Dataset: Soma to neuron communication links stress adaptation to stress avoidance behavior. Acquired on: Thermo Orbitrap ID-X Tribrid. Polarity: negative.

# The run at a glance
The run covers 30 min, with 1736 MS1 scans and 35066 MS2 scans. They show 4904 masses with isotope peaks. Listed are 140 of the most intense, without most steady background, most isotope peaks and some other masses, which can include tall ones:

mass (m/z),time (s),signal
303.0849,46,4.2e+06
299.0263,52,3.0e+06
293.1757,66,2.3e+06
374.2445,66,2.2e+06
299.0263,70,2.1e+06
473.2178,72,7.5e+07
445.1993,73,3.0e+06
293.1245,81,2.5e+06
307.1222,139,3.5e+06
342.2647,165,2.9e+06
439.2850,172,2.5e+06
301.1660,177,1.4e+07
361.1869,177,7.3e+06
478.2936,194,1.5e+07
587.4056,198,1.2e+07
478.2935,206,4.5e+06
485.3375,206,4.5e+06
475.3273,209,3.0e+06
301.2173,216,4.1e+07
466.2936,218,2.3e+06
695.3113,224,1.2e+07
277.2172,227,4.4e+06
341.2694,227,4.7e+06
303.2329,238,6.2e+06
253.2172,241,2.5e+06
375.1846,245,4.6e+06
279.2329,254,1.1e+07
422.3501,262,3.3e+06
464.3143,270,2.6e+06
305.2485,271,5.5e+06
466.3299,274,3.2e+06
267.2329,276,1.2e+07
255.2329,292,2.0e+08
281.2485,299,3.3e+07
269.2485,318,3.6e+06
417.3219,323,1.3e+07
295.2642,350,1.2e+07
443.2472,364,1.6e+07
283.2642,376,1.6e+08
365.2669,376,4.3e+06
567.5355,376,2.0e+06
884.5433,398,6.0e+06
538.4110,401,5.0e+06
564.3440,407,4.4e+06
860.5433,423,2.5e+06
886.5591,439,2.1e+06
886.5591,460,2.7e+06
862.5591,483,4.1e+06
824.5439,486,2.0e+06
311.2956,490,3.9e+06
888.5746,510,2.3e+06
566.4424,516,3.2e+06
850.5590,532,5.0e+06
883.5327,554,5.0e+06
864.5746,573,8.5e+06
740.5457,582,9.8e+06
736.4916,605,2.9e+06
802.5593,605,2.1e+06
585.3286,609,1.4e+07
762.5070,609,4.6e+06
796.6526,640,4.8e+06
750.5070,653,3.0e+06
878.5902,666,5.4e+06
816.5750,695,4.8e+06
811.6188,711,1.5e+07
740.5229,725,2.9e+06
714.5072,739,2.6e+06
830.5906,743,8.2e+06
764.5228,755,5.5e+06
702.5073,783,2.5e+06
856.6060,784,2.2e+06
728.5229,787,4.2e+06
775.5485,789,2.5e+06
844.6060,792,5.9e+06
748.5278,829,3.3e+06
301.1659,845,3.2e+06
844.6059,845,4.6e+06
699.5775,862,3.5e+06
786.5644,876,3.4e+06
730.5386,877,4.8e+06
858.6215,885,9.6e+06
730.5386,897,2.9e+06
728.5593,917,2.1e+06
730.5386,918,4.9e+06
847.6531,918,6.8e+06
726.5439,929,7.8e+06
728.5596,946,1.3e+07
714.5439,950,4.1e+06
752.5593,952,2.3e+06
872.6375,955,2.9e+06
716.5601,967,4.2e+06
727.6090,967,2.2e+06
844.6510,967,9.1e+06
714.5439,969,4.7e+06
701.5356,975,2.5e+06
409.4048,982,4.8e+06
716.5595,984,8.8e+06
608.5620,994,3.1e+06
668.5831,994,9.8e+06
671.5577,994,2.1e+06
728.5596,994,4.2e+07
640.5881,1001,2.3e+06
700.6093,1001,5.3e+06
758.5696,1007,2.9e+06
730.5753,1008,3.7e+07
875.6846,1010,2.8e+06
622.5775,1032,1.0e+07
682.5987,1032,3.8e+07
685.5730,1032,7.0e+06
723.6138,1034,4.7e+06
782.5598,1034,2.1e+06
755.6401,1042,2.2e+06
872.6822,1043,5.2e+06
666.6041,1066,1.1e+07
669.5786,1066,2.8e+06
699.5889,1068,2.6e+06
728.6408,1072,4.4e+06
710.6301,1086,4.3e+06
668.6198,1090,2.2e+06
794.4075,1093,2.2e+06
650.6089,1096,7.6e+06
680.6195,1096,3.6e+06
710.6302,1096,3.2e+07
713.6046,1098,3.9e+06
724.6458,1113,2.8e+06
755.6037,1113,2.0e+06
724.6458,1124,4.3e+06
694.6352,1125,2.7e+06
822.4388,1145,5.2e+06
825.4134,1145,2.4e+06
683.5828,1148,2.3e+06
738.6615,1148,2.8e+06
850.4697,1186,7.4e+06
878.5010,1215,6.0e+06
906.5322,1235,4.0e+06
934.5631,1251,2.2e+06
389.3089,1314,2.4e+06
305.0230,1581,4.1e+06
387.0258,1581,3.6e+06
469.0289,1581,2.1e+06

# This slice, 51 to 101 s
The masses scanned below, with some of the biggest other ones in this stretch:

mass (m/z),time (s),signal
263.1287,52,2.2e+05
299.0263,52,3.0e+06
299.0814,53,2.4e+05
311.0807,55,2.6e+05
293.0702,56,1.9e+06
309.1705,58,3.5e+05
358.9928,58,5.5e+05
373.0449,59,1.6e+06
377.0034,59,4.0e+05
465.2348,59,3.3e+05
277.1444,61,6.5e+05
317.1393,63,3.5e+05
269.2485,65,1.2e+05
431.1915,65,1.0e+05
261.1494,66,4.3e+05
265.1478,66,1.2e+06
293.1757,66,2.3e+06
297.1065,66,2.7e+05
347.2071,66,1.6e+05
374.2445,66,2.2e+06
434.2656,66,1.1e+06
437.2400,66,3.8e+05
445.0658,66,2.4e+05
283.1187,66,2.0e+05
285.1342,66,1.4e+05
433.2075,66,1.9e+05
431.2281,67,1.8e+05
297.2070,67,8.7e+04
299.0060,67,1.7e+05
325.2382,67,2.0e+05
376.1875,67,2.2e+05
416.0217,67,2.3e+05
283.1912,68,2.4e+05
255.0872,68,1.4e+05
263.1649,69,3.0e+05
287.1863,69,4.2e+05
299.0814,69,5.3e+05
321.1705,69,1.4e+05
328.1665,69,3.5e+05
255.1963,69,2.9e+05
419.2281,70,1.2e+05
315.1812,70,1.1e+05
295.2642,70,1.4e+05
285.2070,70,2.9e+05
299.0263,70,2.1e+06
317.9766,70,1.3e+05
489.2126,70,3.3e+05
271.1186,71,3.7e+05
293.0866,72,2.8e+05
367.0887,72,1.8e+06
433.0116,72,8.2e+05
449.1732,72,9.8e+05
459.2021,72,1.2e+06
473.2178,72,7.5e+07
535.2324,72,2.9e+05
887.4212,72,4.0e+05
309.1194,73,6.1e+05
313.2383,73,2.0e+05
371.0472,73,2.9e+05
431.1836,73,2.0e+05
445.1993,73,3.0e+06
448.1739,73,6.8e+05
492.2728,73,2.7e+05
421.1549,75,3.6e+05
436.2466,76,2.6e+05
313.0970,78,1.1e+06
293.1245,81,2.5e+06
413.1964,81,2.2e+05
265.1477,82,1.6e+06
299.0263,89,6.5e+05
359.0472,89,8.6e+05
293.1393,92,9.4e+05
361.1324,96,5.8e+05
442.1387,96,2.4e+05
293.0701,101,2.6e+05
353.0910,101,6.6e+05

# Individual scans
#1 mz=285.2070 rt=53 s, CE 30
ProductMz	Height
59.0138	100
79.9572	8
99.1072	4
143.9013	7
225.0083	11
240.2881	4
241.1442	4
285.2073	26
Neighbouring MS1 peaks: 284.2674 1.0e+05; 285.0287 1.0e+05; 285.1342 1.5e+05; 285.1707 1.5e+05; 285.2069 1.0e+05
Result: Ion formula probably C16H29O4-. Estimated probability 0.86. The spectrum may be mixed.
Peaks:
  59.0138 C2H3O2-
  285.2073 C16H29O4- precursor

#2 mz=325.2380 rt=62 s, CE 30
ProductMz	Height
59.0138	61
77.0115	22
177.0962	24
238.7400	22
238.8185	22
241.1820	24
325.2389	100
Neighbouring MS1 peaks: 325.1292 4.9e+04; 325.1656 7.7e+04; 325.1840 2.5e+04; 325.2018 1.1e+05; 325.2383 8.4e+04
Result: Ion formula probably C19H33O4-. A better scan would help confirm this. The spectrum may be mixed.

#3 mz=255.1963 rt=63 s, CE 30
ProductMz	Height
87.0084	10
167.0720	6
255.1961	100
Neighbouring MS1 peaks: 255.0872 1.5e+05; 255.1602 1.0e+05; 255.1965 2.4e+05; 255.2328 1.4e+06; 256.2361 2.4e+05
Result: Ion formula probably C15H27O3-. A better scan would help confirm this. Estimated probability 0.88. The spectrum may be mixed.
Chance of each structure for C15H28O3 [M-H]-:
  0.15 CC1CCC(CCCC(C)(O)CC(=O)O)C1(C)C
  0.85 not listed
Peaks:
  87.0084 C3H3O3-
  255.1961 C15H27O3- precursor

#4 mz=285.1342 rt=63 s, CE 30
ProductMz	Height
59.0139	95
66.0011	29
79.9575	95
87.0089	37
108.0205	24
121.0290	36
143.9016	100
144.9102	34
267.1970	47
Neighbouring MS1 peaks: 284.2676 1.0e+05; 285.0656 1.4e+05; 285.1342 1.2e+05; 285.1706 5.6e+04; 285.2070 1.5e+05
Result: Composition C14H21O6-; not identified further. A better scan would help confirm this. The spectrum may be mixed.

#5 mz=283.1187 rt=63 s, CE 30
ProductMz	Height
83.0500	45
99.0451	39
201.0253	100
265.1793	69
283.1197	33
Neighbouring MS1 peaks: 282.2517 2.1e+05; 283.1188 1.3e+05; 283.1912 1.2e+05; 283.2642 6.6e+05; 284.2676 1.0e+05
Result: Ion formula probably C14H19O6-. A better scan would help confirm this. The spectrum may be mixed.

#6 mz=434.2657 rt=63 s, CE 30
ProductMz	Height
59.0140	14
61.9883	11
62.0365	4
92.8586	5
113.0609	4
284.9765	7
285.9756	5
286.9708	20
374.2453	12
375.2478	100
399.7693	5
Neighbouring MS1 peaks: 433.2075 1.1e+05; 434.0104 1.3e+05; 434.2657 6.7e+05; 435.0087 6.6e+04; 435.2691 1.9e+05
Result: Ion formula probably C23H36N3O5-. A better scan would help confirm this. Much of the strong signal is not assigned to this ion.

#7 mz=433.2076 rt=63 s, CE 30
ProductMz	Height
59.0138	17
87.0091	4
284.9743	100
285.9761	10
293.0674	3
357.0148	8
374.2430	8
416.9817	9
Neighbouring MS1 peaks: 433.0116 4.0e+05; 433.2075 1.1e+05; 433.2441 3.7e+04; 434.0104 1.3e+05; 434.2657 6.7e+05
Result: Ion formula probably C20H33O10-. This ion alone may not settle the call. Much of the strong signal is not assigned to this ion. The spectrum may be mixed.

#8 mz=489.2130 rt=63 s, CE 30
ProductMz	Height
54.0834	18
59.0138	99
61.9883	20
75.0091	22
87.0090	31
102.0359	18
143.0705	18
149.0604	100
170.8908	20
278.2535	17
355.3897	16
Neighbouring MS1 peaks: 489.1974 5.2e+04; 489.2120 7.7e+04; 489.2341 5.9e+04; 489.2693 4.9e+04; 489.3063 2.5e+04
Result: Not annotated. The spectrum may be mixed.

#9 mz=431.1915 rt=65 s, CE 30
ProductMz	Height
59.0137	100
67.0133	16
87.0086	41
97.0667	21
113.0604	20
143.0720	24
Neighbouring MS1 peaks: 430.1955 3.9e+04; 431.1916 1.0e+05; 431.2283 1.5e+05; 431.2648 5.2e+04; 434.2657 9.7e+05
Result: Composition C20H31O10-; not identified further. Estimated probability 0.95.
Peaks:
  59.0137 C2H3O2-
  87.0086 C3H3O3-
  97.0667 C6H9O-
  113.0604 C6H9O2-
  143.0720 C7H11O3-

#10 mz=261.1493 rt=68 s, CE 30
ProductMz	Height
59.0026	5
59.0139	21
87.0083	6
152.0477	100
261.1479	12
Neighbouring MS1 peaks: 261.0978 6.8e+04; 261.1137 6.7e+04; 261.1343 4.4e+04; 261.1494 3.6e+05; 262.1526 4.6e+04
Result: Composition C16H21O3-; not identified further. Estimated probability 0.94.
Peaks:
  59.0139 C2H3O2-
  87.0083 C3H3O3-
  152.0477 C8H8O3-•
  261.1479 C16H21O3- precursor

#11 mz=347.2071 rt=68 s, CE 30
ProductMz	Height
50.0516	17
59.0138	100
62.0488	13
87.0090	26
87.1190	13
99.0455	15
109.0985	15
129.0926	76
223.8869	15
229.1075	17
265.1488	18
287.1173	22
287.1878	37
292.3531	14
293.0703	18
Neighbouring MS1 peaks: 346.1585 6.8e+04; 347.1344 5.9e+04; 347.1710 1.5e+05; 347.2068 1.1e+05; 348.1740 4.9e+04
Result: Composition C17H31O7-; not identified further. Estimated probability 0.99.
Peaks:
  59.0138 C2H3O2-
  87.0090 C3H3O3-
  99.0455 C5H7O2-
  129.0926 C7H13O2-
  229.1075 C11H17O5-

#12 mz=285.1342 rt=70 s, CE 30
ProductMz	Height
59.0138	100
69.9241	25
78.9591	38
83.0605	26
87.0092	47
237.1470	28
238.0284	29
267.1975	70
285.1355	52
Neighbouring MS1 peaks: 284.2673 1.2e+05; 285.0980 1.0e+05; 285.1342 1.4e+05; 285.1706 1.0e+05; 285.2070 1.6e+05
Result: Ion formula probably C14H21O6-. The spectrum may be mixed.

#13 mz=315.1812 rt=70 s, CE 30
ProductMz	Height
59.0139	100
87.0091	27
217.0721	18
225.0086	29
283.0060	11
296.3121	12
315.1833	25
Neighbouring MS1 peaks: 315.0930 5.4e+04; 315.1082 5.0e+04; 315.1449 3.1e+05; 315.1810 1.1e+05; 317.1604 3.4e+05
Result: Composition C16H27O6-; not identified further. A better scan would help confirm this. Estimated probability 0.97. The spectrum may be mixed.
Peaks:
  59.0139 C2H3O2-
  87.0091 C3H3O3-
  217.0721 C9H13O6- loss of C7H14
  315.1833 C16H27O6- precursor

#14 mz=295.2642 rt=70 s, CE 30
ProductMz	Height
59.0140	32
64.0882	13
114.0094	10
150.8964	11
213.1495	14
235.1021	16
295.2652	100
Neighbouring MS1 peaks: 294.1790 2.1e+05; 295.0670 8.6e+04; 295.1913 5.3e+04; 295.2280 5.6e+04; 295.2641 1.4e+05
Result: Ion formula probably C19H35O2-. A better scan would help confirm this. The spectrum may be mixed.

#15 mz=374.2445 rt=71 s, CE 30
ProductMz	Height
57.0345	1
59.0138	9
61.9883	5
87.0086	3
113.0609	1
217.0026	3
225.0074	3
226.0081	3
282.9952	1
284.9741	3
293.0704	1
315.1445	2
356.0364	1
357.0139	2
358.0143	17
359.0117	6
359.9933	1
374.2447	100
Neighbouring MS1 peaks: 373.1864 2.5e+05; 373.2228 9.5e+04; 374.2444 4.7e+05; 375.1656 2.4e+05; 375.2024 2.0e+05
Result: Comes out with scan 6, and together they fit one molecule, C21H33N3O3, as [M+CH3COO]- there and [M-H]- here. Going by this scan only: Reads as magnesium adduct ion (MgC17H38N2O3S-). Estimated probability 0.55.

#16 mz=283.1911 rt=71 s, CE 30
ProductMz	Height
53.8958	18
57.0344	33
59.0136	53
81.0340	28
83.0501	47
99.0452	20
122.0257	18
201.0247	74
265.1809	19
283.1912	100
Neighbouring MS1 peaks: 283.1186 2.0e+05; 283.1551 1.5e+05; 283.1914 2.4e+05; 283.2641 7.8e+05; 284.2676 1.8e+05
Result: Ion formula probably C16H27O4-. A better scan would help confirm this. Estimated probability 0.82. The spectrum may be mixed.
Peaks:
  57.0344 C3H5O-
  59.0136 C2H3O2-
  81.0340 C5H5O-
  83.0501 C5H7O-
  99.0452 C5H7O2-
  265.1809 C16H25O3- loss of H2O
  283.1912 C16H27O4- precursor

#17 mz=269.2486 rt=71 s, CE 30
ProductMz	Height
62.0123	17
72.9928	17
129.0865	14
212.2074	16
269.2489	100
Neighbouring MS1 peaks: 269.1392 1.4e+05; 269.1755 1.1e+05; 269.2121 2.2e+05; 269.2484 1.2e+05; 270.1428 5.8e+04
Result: Ion formula probably C17H33O2-. A better scan would help confirm this. The spectrum may be mixed.

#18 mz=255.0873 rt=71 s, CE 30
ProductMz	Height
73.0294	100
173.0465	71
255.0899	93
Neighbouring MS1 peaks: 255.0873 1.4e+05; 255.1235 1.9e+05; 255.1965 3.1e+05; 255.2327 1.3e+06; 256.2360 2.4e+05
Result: Ion formula probably C12H15O6-. A better scan would help confirm this. Estimated probability 0.83. The spectrum may be mixed.
Peaks:
  73.0294 C3H5O2-
  173.0465 C7H9O5- loss of C5H6O
  255.0899 C12H15O6- precursor

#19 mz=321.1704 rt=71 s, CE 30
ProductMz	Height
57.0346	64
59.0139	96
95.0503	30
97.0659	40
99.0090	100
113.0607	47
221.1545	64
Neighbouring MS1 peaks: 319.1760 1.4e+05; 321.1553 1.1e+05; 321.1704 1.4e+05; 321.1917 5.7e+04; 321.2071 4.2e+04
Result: Composition C18H25O5-; not identified further. Estimated probability 0.92.
Peaks:
  57.0346 C3H5O-
  59.0139 C2H3O2-
  95.0503 C6H7O-
  97.0659 C6H9O-
  99.0090 C4H3O3-
  113.0607 C6H9O2-
  221.1545 C14H21O2-

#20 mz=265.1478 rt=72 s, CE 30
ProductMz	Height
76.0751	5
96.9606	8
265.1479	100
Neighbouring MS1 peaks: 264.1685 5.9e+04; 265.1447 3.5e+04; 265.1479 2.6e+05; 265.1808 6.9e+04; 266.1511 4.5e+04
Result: Likely formula C12H26O4S ([M-H]-, ion C12H25O4S-). A better scan would help confirm this. Estimated probability 0.74.
Chance of each structure for C12H26O4S [M-H]-:
  0.21 Dodecyl sulfate, CCCCCCCCCCCCOS(=O)(=O)O
  0.79 not listed
Peaks:
  96.9606 HO4S-
  265.1479 C12H25O4S- precursor

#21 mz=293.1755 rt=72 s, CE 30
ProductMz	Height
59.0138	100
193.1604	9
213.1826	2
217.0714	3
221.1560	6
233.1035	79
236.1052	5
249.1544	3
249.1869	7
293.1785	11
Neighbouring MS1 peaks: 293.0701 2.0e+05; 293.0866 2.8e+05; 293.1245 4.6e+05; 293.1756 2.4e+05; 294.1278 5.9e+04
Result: Likely formula C17H26O4 ([M-H]-, ion C17H25O4-). A better scan would help confirm this. Estimated probability 0.85. The spectrum may be mixed.
Peaks:
  59.0138 C2H3O2-
  193.1604 C13H21O-
  249.1869 C16H25O2- loss of CO2
  293.1785 C17H25O4- precursor

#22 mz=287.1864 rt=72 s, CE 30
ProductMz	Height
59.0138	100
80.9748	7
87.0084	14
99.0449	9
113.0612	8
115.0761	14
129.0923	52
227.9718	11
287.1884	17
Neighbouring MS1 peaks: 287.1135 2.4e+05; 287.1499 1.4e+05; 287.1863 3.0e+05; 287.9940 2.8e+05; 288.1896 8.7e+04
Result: Ion formula probably C15H27O5-. Estimated probability 0.62. The spectrum may be mixed.
Peaks:
  59.0138 C2H3O2-
  87.0084 C3H3O3-
  99.0449 C5H7O2-
  113.0612 C6H9O2-
  115.0761 C6H11O2-
  129.0923 C7H13O2-
  287.1884 C15H27O5- precursor

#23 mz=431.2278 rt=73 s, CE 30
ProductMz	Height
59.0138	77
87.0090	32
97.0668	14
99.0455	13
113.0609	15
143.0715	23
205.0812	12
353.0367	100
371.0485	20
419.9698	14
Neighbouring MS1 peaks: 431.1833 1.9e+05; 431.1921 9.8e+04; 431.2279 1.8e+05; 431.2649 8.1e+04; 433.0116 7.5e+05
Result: Composition C21H35O9-; not identified further. A better scan would help confirm this. Estimated probability 0.98. The spectrum may be mixed.
Peaks:
  59.0138 C2H3O2-
  87.0090 C3H3O3-
  97.0668 C6H9O-
  99.0455 C5H7O2-
  113.0609 C6H9O2-
  143.0715 C7H11O3-

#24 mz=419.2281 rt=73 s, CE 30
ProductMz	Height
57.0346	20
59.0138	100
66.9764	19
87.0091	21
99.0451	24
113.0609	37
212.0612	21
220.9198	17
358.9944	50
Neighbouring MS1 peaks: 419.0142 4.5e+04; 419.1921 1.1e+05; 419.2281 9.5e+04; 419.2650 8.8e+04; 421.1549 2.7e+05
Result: Composition C20H35O9-; not identified further. A better scan would help confirm this. Estimated probability 0.92. The spectrum may be mixed.
Peaks:
  57.0346 C3H5O-
  59.0138 C2H3O2-
  87.0091 C3H3O3-
  99.0451 C5H7O2-
  113.0609 C6H9O2-

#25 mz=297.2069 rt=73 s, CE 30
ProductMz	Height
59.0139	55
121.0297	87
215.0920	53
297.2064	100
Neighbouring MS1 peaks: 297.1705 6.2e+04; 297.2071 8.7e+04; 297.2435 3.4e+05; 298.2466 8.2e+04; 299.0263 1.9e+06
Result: Composition C17H29O4-; not identified further. Estimated probability 0.94.
Peaks:
  59.0139 C2H3O2-
  121.0297 C7H5O2-
  297.2064 C17H29O4- precursor

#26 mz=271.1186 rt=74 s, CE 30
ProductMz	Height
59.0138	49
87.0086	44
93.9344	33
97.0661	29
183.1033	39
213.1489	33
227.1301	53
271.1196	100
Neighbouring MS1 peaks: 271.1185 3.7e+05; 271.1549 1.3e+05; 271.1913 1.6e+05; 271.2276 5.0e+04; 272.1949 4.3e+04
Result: Ion formula probably C13H19O6-. Estimated probability 0.68.
Peaks:
  59.0138 C2H3O2-
  87.0086 C3H3O3-
  97.0661 C6H9O-
  183.1033 C10H15O3- loss of C3H4O3
  271.1196 C13H19O6- precursor

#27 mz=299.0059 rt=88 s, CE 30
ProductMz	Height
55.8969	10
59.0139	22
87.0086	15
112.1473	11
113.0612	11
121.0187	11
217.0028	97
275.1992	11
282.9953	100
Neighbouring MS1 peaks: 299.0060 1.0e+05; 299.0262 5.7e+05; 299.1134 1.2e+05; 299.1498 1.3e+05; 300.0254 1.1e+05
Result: No confident match or formula. The spectrum may be mixed.

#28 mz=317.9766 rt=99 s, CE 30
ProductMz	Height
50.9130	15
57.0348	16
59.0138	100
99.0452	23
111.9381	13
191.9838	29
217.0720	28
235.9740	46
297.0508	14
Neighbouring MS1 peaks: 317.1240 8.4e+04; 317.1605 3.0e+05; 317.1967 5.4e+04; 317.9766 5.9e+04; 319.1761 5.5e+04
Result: Reads as salt cluster ion (C6H11NO8PNaK-). A better scan would help confirm this. Estimated probability 0.81. The spectrum may be mixed.

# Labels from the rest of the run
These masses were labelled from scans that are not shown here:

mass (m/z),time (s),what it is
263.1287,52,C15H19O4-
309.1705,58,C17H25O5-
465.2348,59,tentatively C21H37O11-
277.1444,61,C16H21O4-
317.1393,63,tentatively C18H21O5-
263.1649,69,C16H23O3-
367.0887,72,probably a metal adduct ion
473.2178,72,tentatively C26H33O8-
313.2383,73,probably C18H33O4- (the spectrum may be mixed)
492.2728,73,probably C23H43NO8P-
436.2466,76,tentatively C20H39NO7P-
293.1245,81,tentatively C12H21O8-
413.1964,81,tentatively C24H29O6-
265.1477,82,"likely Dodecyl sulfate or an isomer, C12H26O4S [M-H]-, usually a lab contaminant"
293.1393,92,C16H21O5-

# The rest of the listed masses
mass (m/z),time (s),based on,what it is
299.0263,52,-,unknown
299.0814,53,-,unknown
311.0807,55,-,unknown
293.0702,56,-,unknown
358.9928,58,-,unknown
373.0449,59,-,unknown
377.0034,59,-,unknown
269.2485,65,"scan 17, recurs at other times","tentatively C17H33O2- (the spectrum may be mixed) (perhaps background, or a peak's tail)"
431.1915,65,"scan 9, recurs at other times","C20H31O10- (perhaps background, or a peak's tail)"
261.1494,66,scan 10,C16H21O3-
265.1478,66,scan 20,probably C12H26O4S [M-H]-
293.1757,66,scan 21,probably C17H26O4 [M-H]- (the spectrum may be mixed)
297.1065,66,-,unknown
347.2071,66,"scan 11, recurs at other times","C17H31O7- (perhaps background, or a peak's tail)"
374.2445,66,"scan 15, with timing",probably [M-H]- of the molecule that gives 434.2656 (tentatively C21H33N3O3)
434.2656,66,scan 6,"tentatively C23H36N3O5- (the spectrum may be mixed), which with 374.2445 and 437.2400 fits [M+CH3COO]- of C21H33N3O3"
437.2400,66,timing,probably [M+NO3]- of the molecule that gives 434.2656 (tentatively C21H33N3O3)
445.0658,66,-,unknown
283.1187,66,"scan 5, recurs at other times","tentatively C14H19O6- (the spectrum may be mixed) (perhaps background, or a peak's tail)"
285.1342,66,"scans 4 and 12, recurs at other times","probably C14H21O6- (the spectrum may be mixed) (perhaps background, or a peak's tail)"
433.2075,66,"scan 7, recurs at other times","tentatively C20H33O10- (the spectrum may be mixed) (perhaps background, or a peak's tail)"
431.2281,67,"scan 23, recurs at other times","probably C21H35O9- (the spectrum may be mixed) (perhaps background, or a peak's tail)"
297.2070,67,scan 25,C17H29O4-
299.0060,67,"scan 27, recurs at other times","unknown (perhaps background, or a peak's tail)"
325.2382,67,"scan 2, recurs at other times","tentatively C19H33O4- (the spectrum may be mixed) (perhaps background, or a peak's tail)"
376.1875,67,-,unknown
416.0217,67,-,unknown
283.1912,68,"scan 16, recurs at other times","tentatively C16H27O4- (the spectrum may be mixed) (perhaps background, or a peak's tail)"
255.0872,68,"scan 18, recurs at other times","tentatively C12H15O6- (the spectrum may be mixed) (perhaps background, or a peak's tail)"
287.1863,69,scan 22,tentatively C15H27O5- (the spectrum may be mixed)
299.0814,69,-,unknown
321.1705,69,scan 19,C18H25O5-
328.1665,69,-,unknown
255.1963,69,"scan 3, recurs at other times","tentatively C15H27O3- (the spectrum may be mixed) (perhaps background, or a peak's tail)"
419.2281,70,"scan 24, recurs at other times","probably C20H35O9- (the spectrum may be mixed) (perhaps background, or a peak's tail)"
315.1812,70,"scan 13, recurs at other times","probably C16H27O6- (the spectrum may be mixed) (perhaps background, or a peak's tail)"
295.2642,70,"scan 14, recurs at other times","tentatively C19H35O2- (the spectrum may be mixed) (perhaps background, or a peak's tail)"
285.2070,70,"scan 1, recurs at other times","tentatively C16H29O4- (the spectrum may be mixed) (perhaps background, or a peak's tail)"
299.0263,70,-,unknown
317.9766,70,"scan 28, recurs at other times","probably a salt cluster ion (perhaps background, or a peak's tail)"
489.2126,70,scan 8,unknown
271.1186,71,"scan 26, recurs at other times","tentatively C13H19O6- (perhaps background, or a peak's tail)"
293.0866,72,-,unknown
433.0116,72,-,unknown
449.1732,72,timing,probably [M+Cl]- of the molecule that gives 473.2178 (tentatively C24H30O6)
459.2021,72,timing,probably [M+HCOO]- of the molecule that gives 473.2178 (tentatively C24H30O6)
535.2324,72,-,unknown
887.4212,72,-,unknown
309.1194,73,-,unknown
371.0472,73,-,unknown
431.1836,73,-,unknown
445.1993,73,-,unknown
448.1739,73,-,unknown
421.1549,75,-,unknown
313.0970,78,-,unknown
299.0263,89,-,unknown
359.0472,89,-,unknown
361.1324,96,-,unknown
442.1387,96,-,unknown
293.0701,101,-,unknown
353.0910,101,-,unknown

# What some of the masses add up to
- At 66 s, 3 masses probably come from one molecule, C21H33N3O3: 434.2656 [M+CH3COO]-, 374.2445 [M-H]- and 437.2400 [M+NO3]-.
- At 72 s, 3 masses probably come from one molecule, C24H30O6: 473.2178 [M+CH3COO]-, 459.2021 [M+HCOO]- and 449.1732 [M+Cl]-.